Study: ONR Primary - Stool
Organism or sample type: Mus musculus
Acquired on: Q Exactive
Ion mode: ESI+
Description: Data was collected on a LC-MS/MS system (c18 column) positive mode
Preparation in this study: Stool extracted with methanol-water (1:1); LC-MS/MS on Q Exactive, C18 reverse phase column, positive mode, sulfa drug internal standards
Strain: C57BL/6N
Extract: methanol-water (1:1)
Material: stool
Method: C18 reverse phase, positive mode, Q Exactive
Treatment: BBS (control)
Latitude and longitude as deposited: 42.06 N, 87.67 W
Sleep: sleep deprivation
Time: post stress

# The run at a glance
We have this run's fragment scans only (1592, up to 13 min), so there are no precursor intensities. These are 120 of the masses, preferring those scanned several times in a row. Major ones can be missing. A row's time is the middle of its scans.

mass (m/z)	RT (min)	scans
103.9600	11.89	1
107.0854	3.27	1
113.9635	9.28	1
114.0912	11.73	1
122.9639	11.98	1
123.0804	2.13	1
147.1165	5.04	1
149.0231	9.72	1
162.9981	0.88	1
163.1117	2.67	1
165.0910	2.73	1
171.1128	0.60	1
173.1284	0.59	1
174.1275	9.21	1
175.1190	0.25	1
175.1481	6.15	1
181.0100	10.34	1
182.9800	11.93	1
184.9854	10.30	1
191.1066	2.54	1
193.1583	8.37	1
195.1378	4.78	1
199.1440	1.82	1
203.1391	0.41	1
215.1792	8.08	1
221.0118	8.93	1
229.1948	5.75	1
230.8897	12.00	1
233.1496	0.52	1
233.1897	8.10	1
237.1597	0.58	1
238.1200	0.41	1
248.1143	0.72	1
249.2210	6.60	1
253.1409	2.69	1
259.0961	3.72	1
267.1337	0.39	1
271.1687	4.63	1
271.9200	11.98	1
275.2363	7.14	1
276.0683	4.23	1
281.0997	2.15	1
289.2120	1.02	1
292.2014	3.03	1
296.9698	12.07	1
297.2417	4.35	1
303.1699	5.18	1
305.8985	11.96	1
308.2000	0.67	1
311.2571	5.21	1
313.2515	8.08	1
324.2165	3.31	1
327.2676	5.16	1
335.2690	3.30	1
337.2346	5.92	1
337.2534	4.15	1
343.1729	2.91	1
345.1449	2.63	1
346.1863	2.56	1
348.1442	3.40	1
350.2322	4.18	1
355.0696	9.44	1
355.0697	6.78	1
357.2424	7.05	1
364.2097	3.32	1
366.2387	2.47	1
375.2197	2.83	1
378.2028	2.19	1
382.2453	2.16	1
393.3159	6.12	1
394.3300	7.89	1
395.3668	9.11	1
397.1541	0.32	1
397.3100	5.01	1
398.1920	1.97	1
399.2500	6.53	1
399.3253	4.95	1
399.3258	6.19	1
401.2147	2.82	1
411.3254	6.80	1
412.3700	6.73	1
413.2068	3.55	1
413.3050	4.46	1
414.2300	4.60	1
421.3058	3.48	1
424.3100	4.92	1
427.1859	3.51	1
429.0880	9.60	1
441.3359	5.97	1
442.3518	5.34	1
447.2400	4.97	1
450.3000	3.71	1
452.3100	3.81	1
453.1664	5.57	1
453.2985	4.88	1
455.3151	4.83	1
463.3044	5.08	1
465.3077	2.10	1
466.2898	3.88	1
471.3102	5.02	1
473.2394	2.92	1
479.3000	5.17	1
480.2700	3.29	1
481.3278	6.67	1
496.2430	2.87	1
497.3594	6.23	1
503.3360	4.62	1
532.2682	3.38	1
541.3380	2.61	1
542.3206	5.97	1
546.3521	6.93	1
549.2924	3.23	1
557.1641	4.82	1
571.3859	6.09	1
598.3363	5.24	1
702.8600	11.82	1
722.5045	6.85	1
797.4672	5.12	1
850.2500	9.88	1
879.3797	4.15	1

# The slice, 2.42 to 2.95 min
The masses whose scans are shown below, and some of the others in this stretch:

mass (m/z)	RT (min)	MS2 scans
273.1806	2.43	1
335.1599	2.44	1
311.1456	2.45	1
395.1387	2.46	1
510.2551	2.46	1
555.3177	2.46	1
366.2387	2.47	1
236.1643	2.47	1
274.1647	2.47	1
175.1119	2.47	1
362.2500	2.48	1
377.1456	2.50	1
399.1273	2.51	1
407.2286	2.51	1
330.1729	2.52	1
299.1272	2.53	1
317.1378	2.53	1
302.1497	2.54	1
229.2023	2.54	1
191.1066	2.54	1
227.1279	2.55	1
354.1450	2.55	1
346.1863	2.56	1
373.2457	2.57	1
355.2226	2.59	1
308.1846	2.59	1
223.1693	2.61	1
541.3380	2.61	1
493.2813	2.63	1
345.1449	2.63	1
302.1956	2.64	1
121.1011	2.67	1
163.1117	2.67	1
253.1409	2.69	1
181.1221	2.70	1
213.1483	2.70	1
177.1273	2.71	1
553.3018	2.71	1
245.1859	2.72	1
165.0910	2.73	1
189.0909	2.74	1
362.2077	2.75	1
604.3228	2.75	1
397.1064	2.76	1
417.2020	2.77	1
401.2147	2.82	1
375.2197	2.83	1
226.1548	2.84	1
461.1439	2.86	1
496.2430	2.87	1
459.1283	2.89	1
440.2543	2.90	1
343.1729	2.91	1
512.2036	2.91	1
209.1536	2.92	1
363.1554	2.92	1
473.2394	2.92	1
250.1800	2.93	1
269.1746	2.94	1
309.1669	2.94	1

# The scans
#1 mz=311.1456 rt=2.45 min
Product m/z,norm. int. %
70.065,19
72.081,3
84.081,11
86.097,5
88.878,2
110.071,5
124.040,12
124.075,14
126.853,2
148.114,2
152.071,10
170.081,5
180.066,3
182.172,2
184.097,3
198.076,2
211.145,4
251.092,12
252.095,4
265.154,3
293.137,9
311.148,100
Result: Tentatively histidine, NC(Cc1c[nH]cn1)C(=O)O (C6H9N3O2, [2M+H]+). This ion alone may not settle the call. Confidence 0.59.
Peak formulas, by exact mass: 70.065 = C4H8N+; 72.081 = C4H10N+; 84.081 = C5H10N+; 86.097 = C5H12N+; 110.071 = C5H8N3+; 124.040 = C6H6NO2+; 124.075 = C7H10NO+; 152.071 = C8H10NO2+; 170.081 = C8H12NO3+; 180.066 = C9H10NO3+; 184.097 = C9H14NO3+; 198.076 = C9H12NO4+; 293.137 = C12H17N6O3+ loss of H2O; 311.148 = C12H19N6O4+ (precursor)

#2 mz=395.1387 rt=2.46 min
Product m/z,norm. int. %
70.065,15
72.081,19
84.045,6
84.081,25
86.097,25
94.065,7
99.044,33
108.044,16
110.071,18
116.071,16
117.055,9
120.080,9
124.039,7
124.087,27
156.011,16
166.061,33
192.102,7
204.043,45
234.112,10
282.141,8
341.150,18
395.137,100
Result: C17H23N4O5S+; most likely C17H22N4O5S as [M+H]+. No structure assigned. Confidence 0.86. Likely class: Benzene and substituted derivatives. This scan alone may not settle the call.
Peak formulas, by exact mass: 70.065 = C4H8N+; 72.081 = C4H10N+; 84.045 = C4H6NO+; 84.081 = C5H10N+; 86.097 = C5H12N+; 94.065 = C6H8N+; 99.044 = C5H7O2+; 108.044 = C6H6NO+; 110.071 = C5H8N3+; 116.071 = C5H10NO2+; 117.055 = C5H9O3+; 120.080 = C8H10N+; 124.039 = C6H6NO2+; 124.087 = C6H10N3+; 156.011 = C6H6NO2S+; 166.061 = C7H8N3O2+; 192.102 = C11H14NO2+; 234.112 = C13H16NO3+; 395.137 = C17H23N4O5S+ (precursor)

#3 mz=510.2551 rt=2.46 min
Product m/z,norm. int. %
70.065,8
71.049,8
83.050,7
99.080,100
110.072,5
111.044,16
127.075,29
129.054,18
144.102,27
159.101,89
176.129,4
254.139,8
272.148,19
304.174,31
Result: Ranked ion formulas (unconfirmed): C22H40NO12+, score 0.57. Under C22H40NO12+: peaks explained: 304.174 C14H26NO6+, 272.148 C13H22NO5+, 254.139 C13H20NO4+, 176.129 C8H18NO3+, 159.101 C8H15O3+, 129.054 C6H9O3+, 127.075 C7H11O2+, 111.044 C6H7O2+, 99.080 C6H11O+, 83.050 C5H7O+, 71.049 C4H7O+. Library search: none.

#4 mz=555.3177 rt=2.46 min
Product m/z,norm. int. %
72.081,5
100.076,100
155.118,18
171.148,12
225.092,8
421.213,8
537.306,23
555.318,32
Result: Tentative composition C30H43N4O6+. This scan alone may not settle the call. Confidence 0.69.
Peak formulas, by exact mass: 72.081 = C4H10N+; 100.076 = C5H10NO+; 155.118 = C8H15N2O+; 171.148 = C9H19N2O+; 225.092 = C15H13O2+; 421.213 = C25H29N2O4+; 537.306 = C30H41N4O5+ loss of H2O; 555.318 = C30H43N4O6+ (precursor)

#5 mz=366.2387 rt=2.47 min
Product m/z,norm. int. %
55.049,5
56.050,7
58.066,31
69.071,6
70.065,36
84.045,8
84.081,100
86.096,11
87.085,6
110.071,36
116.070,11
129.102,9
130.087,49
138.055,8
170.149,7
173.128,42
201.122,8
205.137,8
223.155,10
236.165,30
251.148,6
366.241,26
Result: Ranked ion formulas (unconfirmed): C19H32N3O4+, score 0.56. The first would be C19H31N3O4 as [M+H]+. Under C19H32N3O4+: fragment formulas: 236.165 C14H22NO2+, 173.128 C8H17N2O2+, 138.055 C7H8NO2+, 130.087 C6H12NO2+, 129.102 C6H13N2O+, 116.070 C5H10NO2+, 110.071 C5H8N3+, 86.096 C5H12N+, 84.081 C5H10N+, 84.045 C4H6NO+, 70.065 C4H8N+, 58.066 C3H8N+, 56.050 C3H6N+. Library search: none.

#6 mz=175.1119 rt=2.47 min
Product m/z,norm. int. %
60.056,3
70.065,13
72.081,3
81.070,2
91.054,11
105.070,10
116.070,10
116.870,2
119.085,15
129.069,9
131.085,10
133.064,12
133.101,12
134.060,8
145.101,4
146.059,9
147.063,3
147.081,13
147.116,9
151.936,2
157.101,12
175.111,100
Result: Precursor loses H2O to 157.101, C2H4 to 147.081, C2H2O to 133.101, C3H6 to 133.064. Small ions: 157.101 C12H13+, 147.116 C11H15+, 145.101 C11H13+, 133.101 C10H13+, 131.085 C10H11+, 129.069 C10H9+, 119.085 C9H11+, 105.070 C8H9+, 91.054 C7H7+, 81.070 C6H9+. Commonly read as 91.054 (benzyl or tropylium), though other structures fit. No formula scored well. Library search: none.

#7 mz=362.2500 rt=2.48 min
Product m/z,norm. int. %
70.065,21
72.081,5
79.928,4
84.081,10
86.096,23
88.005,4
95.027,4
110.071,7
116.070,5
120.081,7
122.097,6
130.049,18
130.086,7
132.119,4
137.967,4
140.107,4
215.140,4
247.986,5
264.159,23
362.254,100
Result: Small ions: 140.107 C8H14NO+, 130.086 C6H12NO2+, 130.049 C5H8NO3+, 122.097 C8H12N+, 120.081 C8H10N+, 116.070 C5H10NO2+, 110.071 C5H8N3+, 86.096 C5H12N+, 84.081 C5H10N+, 72.081 C4H10N+, 70.065 C4H8N+. Commonly read as 120.081 (phenylalanine immonium), 110.071 (histidine immonium), 86.096 (leucine or isoleucine immonium), though other structures fit. No formula scored well. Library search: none.

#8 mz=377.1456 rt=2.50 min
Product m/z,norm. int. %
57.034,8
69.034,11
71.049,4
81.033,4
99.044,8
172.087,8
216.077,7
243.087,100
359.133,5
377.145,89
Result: [M+H]+, C17H20N4O6, Cc1cc2nc3c(=O)[nH]c(=O)nc-3n(CC(O)C(O)C(O)CO)c2cc1C, Riboflavin [level 2].
Peak formulas, by exact mass: 57.034 = C3H5O+; 69.034 = C4H5O+; 71.049 = C4H7O+; 81.033 = C5H5O+; 99.044 = C5H7O2+; 172.087 = C10H10N3+; 216.077 = C11H10N3O2+; 243.087 = C12H11N4O2+ (piece *n1c2nc(=O)[nH]c(=O)c-2nc2cc(C)c(C)cc21); 377.145 = C17H21N4O6+ (precursor)

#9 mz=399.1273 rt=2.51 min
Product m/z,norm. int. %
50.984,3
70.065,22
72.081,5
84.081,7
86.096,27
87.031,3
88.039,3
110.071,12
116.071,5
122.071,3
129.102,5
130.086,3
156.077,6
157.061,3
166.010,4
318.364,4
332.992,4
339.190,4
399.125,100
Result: Appears at about the same time as scan 8, and together they fit one molecule, C17H20N4O6, as [M+H]+ there and [M+Na]+ here. [M+Na]+ of C17H20N4O6, probably Riboflavin, Cc1cc2nc3c(=O)[nH]c(=O)nc-3n(CC(O)C(O)C(O)CO)c2cc1C. This scan alone may not settle the call. Confidence 0.77.
Peak formulas, by exact mass: 50.984 = CNaO+; 70.065 = C4H8N+; 72.081 = C4H10N+; 84.081 = C5H10N+; 86.096 = C5H12N+; 88.039 = C3H6NO2+; 110.071 = C5H8N3+; 116.071 = C5H10NO2+; 122.071 = C6H8N3+; 129.102 = C6H13N2O+; 130.086 = C6H12NO2+; 156.077 = C6H10N3O2+; 157.061 = C6H9N2O3+; 166.010 = C5H5NNaO4+; 399.125 = C17H20N4NaO6+ (precursor)
Ranked candidates for C17H20N4O6 [M+Na]+: Riboflavin, Cc1cc2nc3c(=O)[nH]c(=O)nc-3n(CC(O)C(O)C(O)CO)c2cc1C (77%); not listed (23%)

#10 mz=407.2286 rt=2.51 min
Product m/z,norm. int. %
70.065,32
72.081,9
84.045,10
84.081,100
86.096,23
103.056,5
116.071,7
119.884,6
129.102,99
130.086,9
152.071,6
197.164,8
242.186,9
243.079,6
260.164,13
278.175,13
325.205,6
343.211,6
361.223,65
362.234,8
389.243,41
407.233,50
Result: Precursor loses CH2O2 to 361.223. Ranked ion formulas (unconfirmed): C20H31N4O5+, score 0.54. The first would be C20H30N4O5 as [M+H]+. Under C20H31N4O5+: fragment formulas: 361.223 C19H29N4O3+, 343.211 C19H27N4O2+, 278.175 C16H24NO3+, 260.164 C16H22NO2+, 242.186 C12H24N3O2+, 152.071 C8H10NO2+, 130.086 C6H12NO2+, 129.102 C6H13N2O+, 116.071 C5H10NO2+, 86.096 C5H12N+, 84.081 C5H10N+, 84.045 C4H6NO+, 72.081 C4H10N+, 70.065 C4H8N+. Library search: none.

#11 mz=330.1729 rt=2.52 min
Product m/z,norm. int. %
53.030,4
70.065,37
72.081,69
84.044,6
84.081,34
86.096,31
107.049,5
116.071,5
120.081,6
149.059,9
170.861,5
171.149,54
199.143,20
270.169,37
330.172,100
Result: Small ions: 120.081 C8H10N+, 116.071 C5H10NO2+, 107.049 C7H7O+, 86.096 C5H12N+, 84.081 C5H10N+, 84.044 C4H6NO+, 72.081 C4H10N+, 70.065 C4H8N+. Commonly read as 86.096 (leucine or isoleucine immonium), 84.081 (lysine or pipecolate immonium), 70.065 (proline immonium), though other structures fit. No formula scored well. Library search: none.

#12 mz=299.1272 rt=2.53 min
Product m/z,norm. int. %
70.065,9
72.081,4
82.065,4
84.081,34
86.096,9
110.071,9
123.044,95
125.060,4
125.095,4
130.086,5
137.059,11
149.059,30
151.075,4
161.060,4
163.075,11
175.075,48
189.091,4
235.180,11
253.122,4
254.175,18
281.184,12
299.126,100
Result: Small ions: 123.044 C7H7O2+, 110.071 C5H8N3+, 86.096 C5H12N+, 84.081 C5H10N+, 70.065 C4H8N+. Commonly read as 84.081 (lysine or pipecolate immonium), though other structures fit. No formula scored well. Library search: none.

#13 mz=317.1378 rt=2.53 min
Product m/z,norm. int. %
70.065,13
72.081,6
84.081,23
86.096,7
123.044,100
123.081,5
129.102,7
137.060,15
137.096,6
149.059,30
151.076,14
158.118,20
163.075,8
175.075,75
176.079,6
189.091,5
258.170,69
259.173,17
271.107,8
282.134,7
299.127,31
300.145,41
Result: Precursor loses H2O to 299.127. Small ions: 158.118 C8H16NO2+, 151.076 C9H11O2+, 137.096 C9H13O+, 129.102 C6H13N2O+, 123.081 C8H11O+, 123.044 C7H7O2+, 86.096 C5H12N+, 84.081 C5H10N+, 72.081 C4H10N+, 70.065 C4H8N+. Commonly read as 84.081 (lysine or pipecolate immonium), though other structures fit. Ranked ion formulas (unconfirmed): C12H22N4O4P+, score 0.23. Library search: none.

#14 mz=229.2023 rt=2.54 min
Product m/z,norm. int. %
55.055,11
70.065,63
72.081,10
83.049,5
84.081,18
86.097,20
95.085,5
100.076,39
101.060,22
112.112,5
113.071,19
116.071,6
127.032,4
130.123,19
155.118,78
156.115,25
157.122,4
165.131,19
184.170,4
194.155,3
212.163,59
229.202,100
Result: C11H25N4O+; most likely C11H24N4O as [M+H]+. No structure assigned. This scan alone may not settle the call. Confidence 0.86.
Peak formulas, by exact mass: 55.055 = C4H7+; 70.065 = C4H8N+; 72.081 = C4H10N+; 83.049 = C5H7O+; 84.081 = C5H10N+; 86.097 = C5H12N+; 95.085 = C7H11+; 100.076 = C5H10NO+; 112.112 = C7H14N+; 113.071 = C5H9N2O+; 130.123 = C7H16NO+ loss of C4H9N3; 155.118 = C8H15N2O+ loss of C3H10N2; 229.202 = C11H25N4O+ (precursor)
Ranked candidates for C11H24N4O [M+H]+: NCCCNCCCCN1CCCNC1=O (in silico) (14%); N-(3-aminopropyl)-N'-(3-isocyanatopropyl)butane-1,4-diamine, NCCCNCCCCNCCCN=C=O (3%); not listed (83%)

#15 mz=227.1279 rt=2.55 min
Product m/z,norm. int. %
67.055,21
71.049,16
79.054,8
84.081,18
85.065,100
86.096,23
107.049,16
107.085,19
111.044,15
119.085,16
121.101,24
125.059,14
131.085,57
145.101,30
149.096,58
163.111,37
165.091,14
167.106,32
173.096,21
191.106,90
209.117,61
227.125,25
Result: Precursor loses H2O to 209.117, 2 H2O to 191.106, C2H4O2 to 167.106, CH2O2 + H2O to 163.111. Small ions: 165.091 C10H13O2+, 149.096 C10H13O+, 125.059 C7H9O2+, 121.101 C9H13+, 119.085 C9H11+, 111.044 C6H7O2+, 107.085 C8H11+, 107.049 C7H7O+, 86.096 C5H12N+, 85.065 C5H9O+, 84.081 C5H10N+, 79.054 C6H7+, 71.049 C4H7O+, 67.055 C5H7+. Commonly read as 86.096 (leucine or isoleucine immonium), 84.081 (lysine or pipecolate immonium), though other structures fit. No formula scored well. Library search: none.

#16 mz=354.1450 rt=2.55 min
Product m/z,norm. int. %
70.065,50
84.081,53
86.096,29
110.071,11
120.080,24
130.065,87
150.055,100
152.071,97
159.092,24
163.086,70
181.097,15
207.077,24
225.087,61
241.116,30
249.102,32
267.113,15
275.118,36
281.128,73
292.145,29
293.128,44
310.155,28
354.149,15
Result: C19H20N3O4+; most likely C19H19N3O4 as [M+H]+. No structure assigned. Confidence 0.86.
Peak formulas, by exact mass: 70.065 = C4H8N+; 84.081 = C5H10N+; 86.096 = C5H12N+; 110.071 = C5H8N3+; 120.080 = C8H10N+; 130.065 = C9H8N+; 150.055 = C8H8NO2+; 152.071 = C8H10NO2+; 159.092 = C10H11N2+; 163.086 = C9H11N2O+; 181.097 = C9H13N2O2+; 207.077 = C10H11N2O3+; 225.087 = C10H13N2O4+; 249.102 = C16H13N2O+; 267.113 = C16H15N2O2+ loss of C3H5NO2; 275.118 = C18H15N2O+ loss of CH5NO3; 281.128 = C17H17N2O2+ loss of C2H3NO2; 292.145 = C18H18N3O+ loss of CH2O3; 293.128 = C18H17N2O2+ loss of CH3NO2; 310.155 = C18H20N3O2+ loss of CO2
Ranked candidates for C19H19N3O4 [M+H]+: Cc1ncc(CO)c(C2NC(C(=O)O)Cc3c2[nH]c2ccccc32)c1O (46%); Cc1ncc(CO)c(C=NC(Cc2c[nH]c3ccccc23)C(=O)O)c1O (9%); O=C(O)C1=CC(=CC=NC(Cc2c[nH]c3ccccc23)C(=O)O)CCN1 (3%); not listed (42%)

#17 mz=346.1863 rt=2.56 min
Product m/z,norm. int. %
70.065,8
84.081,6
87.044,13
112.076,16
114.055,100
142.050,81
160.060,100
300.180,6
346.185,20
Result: Small ions: 142.050 C6H8NO3+, 114.055 C5H8NO2+, 112.076 C6H10NO+, 87.044 C4H7O2+, 84.081 C5H10N+, 70.065 C4H8N+. No formula scored well. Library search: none.

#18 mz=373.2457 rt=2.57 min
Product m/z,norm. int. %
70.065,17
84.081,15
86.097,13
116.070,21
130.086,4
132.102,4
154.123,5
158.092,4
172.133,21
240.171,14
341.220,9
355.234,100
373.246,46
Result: Tentative composition C22H33N2O3+. Confidence 0.68.
Peak formulas, by exact mass: 70.065 = C4H8N+; 84.081 = C5H10N+; 86.097 = C5H12N+; 116.070 = C5H10NO2+; 130.086 = C6H12NO2+; 132.102 = C6H14NO2+; 154.123 = C9H16NO+; 172.133 = C9H18NO2+; 373.246 = C22H33N2O3+ (precursor)

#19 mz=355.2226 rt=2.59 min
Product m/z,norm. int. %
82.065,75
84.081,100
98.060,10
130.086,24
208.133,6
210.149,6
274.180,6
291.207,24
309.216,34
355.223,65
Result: Tentative composition C18H31N2O5+. This scan alone may not settle the call. Confidence 0.83.
Peak formulas, by exact mass: 82.065 = C5H8N+; 84.081 = C5H10N+; 98.060 = C5H8NO+; 130.086 = C6H12NO2+; 208.133 = C12H18NO2+; 210.149 = C12H20NO2+; 274.180 = C17H24NO2+; 291.207 = C17H27N2O2+ loss of CH2O2 + H2O; 309.216 = C17H29N2O3+ loss of CH2O2; 355.223 = C18H31N2O5+ (precursor)

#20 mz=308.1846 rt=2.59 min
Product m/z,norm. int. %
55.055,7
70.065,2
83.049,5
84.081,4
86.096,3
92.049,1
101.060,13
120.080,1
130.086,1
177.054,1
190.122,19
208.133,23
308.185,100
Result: Tentative composition C17H26NO4+. Confidence 0.77.
Peak formulas, by exact mass: 55.055 = C4H7+; 70.065 = C4H8N+; 83.049 = C5H7O+; 84.081 = C5H10N+; 86.096 = C5H12N+; 92.049 = C6H6N+; 101.060 = C5H9O2+; 120.080 = C8H10N+; 130.086 = C6H12NO2+; 177.054 = C10H9O3+; 190.122 = C12H16NO+; 208.133 = C12H18NO2+; 308.185 = C17H26NO4+ (precursor)

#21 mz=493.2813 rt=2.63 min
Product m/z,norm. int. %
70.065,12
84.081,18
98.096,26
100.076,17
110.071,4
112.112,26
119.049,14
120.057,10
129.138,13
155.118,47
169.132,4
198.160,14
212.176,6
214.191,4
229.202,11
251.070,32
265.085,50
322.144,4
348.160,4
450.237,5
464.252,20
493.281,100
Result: [M+H]+ of C28H36N4O4; a weak lead is O=C1C2c3cc(ccc3OC2c2ccc(O)cc2)C2CC(O)=NCCCN1CCCCNCCCN2 or something close to it. Confidence 0.51.
Peak formulas, by exact mass: 70.065 = C4H8N+; 84.081 = C5H10N+; 98.096 = C6H12N+; 100.076 = C5H10NO+; 110.071 = C5H8N3+; 112.112 = C7H14N+; 119.049 = C8H7O+; 120.057 = C8H8O+•; 129.138 = C7H17N2+; 155.118 = C8H15N2O+; 198.160 = C10H20N3O+; 212.176 = C11H22N3O+; 214.191 = C11H24N3O+; 229.202 = C11H25N4O+; 251.070 = C16H11O3+; 265.085 = C17H13O3+; 322.144 = C20H20NO3+; 348.160 = C22H22NO3+; 450.237 = C26H32N3O4+ loss of C2H5N; 493.281 = C28H37N4O4+ (precursor)
Ranked candidates for C28H36N4O4 [M+H]+: O=C1C2c3cc(ccc3OC2c2ccc(O)cc2)C2CC(O)=NCCCN1CCCCNCCCN2 (37%); O=C1CC2NCCCNCCCCN(CCCN1)C(=O)C=Cc1ccc(O)c(c1)Oc1ccc2cc1 (6%); O=C1CC2NCCCCNCCCN(CCCN1)C(=O)C1c3cc2ccc3OC1c1ccc(O)cc1 (4%); O=C1CC2NCCCNCCCCN(CCCN1)C(=O)C1c3c(cccc32)OC1c1ccc(O)cc1 (4%); not listed (49%)

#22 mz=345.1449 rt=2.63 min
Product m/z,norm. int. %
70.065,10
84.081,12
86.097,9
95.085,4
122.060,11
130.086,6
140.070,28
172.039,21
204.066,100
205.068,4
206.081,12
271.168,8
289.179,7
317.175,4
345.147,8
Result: Tentative composition C18H21N2O5+. This spectrum alone may not be enough to confirm it. Confidence 0.53.
Peak formulas, by exact mass: 70.065 = C4H8N+; 84.081 = C5H10N+; 86.097 = C5H12N+; 95.085 = C7H11+; 122.060 = C7H8NO+; 130.086 = C6H12NO2+; 140.070 = C7H10NO2+; 172.039 = C10H6NO2+; 204.066 = C11H10NO3+; 206.081 = C11H12NO3+; 345.147 = C18H21N2O5+ (precursor)
Ranked candidates for C18H20N2O5 [M+H]+: Tyr-Tyr, NC(Cc1ccc(O)cc1)C(=O)NC(Cc1ccc(O)cc1)C(=O)O (38%); not listed (62%)

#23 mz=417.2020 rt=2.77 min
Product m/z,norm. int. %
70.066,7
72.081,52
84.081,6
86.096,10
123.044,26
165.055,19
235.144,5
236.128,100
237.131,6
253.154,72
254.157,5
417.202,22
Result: C22H29N2O6+; most likely C22H28N2O6 as [M+H]+. No structure assigned. Confidence 0.99. Likely class: Phenols.
Peak formulas, by exact mass: 70.066 = C4H8N+; 72.081 = C4H10N+; 84.081 = C5H10N+; 86.096 = C5H12N+; 123.044 = C7H7O2+; 165.055 = C9H9O3+; 235.144 = C13H19N2O2+; 236.128 = C13H18NO3+; 253.154 = C13H21N2O3+; 417.202 = C22H29N2O6+ (precursor)
Ranked candidates for C22H28N2O6 [M+H]+: O=C(CCc1ccc(O)c(O)c1)NCCCCNC(=O)CCc1ccc(O)c(O)c1 (in silico) (20%); O=C(CCc1ccc(O)cc1O)NCCCCNC(=O)CCc1ccc(O)cc1O (4%); not listed (76%)

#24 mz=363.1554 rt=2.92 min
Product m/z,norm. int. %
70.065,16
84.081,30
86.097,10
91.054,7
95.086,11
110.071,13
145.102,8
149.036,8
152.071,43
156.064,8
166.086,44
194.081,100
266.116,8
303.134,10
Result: C18H23N2O6+; most likely C18H22N2O6 as [M+H]+. No structure assigned. Confidence 0.91.
Peak formulas, by exact mass: 70.065 = C4H8N+; 84.081 = C5H10N+; 86.097 = C5H12N+; 91.054 = C7H7+; 95.086 = C7H11+; 145.102 = C11H13+; 152.071 = C8H10NO2+; 166.086 = C9H12NO2+; 194.081 = C10H12NO3+; 266.116 = C17H16NO2+; 303.134 = C16H19N2O4+ loss of C2H4O2

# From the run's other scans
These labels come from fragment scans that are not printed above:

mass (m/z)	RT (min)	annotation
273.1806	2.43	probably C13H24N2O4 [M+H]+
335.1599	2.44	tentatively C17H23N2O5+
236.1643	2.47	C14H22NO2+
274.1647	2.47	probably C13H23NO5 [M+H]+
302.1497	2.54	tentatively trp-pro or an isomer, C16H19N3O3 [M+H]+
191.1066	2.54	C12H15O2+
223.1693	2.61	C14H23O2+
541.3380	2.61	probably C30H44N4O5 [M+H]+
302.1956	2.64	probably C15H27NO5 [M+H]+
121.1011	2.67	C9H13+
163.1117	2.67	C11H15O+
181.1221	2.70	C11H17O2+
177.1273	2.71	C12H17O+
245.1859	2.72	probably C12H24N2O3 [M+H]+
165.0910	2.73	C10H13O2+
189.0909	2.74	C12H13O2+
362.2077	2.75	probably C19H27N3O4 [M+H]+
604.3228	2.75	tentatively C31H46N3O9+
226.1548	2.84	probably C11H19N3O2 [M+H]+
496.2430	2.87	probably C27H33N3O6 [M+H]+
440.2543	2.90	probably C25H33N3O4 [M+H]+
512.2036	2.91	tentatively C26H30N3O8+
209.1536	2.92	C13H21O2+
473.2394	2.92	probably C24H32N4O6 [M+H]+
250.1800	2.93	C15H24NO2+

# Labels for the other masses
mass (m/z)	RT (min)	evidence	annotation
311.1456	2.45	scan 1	tentatively histidine, C6H9N3O2 [2M+H]+
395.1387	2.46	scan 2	probably C17H22N4O5S [M+H]+
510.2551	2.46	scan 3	unknown
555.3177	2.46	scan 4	tentatively C30H43N4O6+
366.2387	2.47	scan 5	unknown
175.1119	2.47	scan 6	unknown
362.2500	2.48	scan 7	unknown
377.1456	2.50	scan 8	putatively Riboflavin, C17H20N4O6 [M+H]+
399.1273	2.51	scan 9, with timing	probably [M+Na]+ of the molecule that gives 377.1456 (putatively Riboflavin)
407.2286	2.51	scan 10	unknown
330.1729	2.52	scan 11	unknown
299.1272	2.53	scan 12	unknown
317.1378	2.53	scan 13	unknown
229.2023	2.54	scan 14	probably C11H24N4O [M+H]+
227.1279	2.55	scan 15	unknown
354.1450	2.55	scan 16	probably C19H19N3O4 [M+H]+
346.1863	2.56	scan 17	unknown
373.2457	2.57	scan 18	tentatively C22H33N2O3+
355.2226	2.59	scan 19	tentatively C18H31N2O5+
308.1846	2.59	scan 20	tentatively C17H26NO4+
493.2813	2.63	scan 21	tentatively O=C1C2c3cc(ccc3OC2c2ccc(O)cc2)C2CC(O)=NCCCN1CCCCNCCCN2 or an isomer, C28H36N4O4 [M+H]+
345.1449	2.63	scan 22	tentatively C18H21N2O5+
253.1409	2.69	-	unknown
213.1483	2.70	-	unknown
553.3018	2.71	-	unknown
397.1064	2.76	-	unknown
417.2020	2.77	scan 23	probably C22H28N2O6 [M+H]+
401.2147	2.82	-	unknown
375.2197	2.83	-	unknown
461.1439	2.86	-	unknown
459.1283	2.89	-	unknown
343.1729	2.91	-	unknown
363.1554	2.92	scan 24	probably C18H22N2O6 [M+H]+
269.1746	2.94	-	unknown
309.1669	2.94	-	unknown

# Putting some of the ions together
- At 2.50 min, 2 masses probably come from one molecule, putatively Riboflavin (C17H20N4O6): 377.1456 [M+H]+ and 399.1273 [M+Na]+.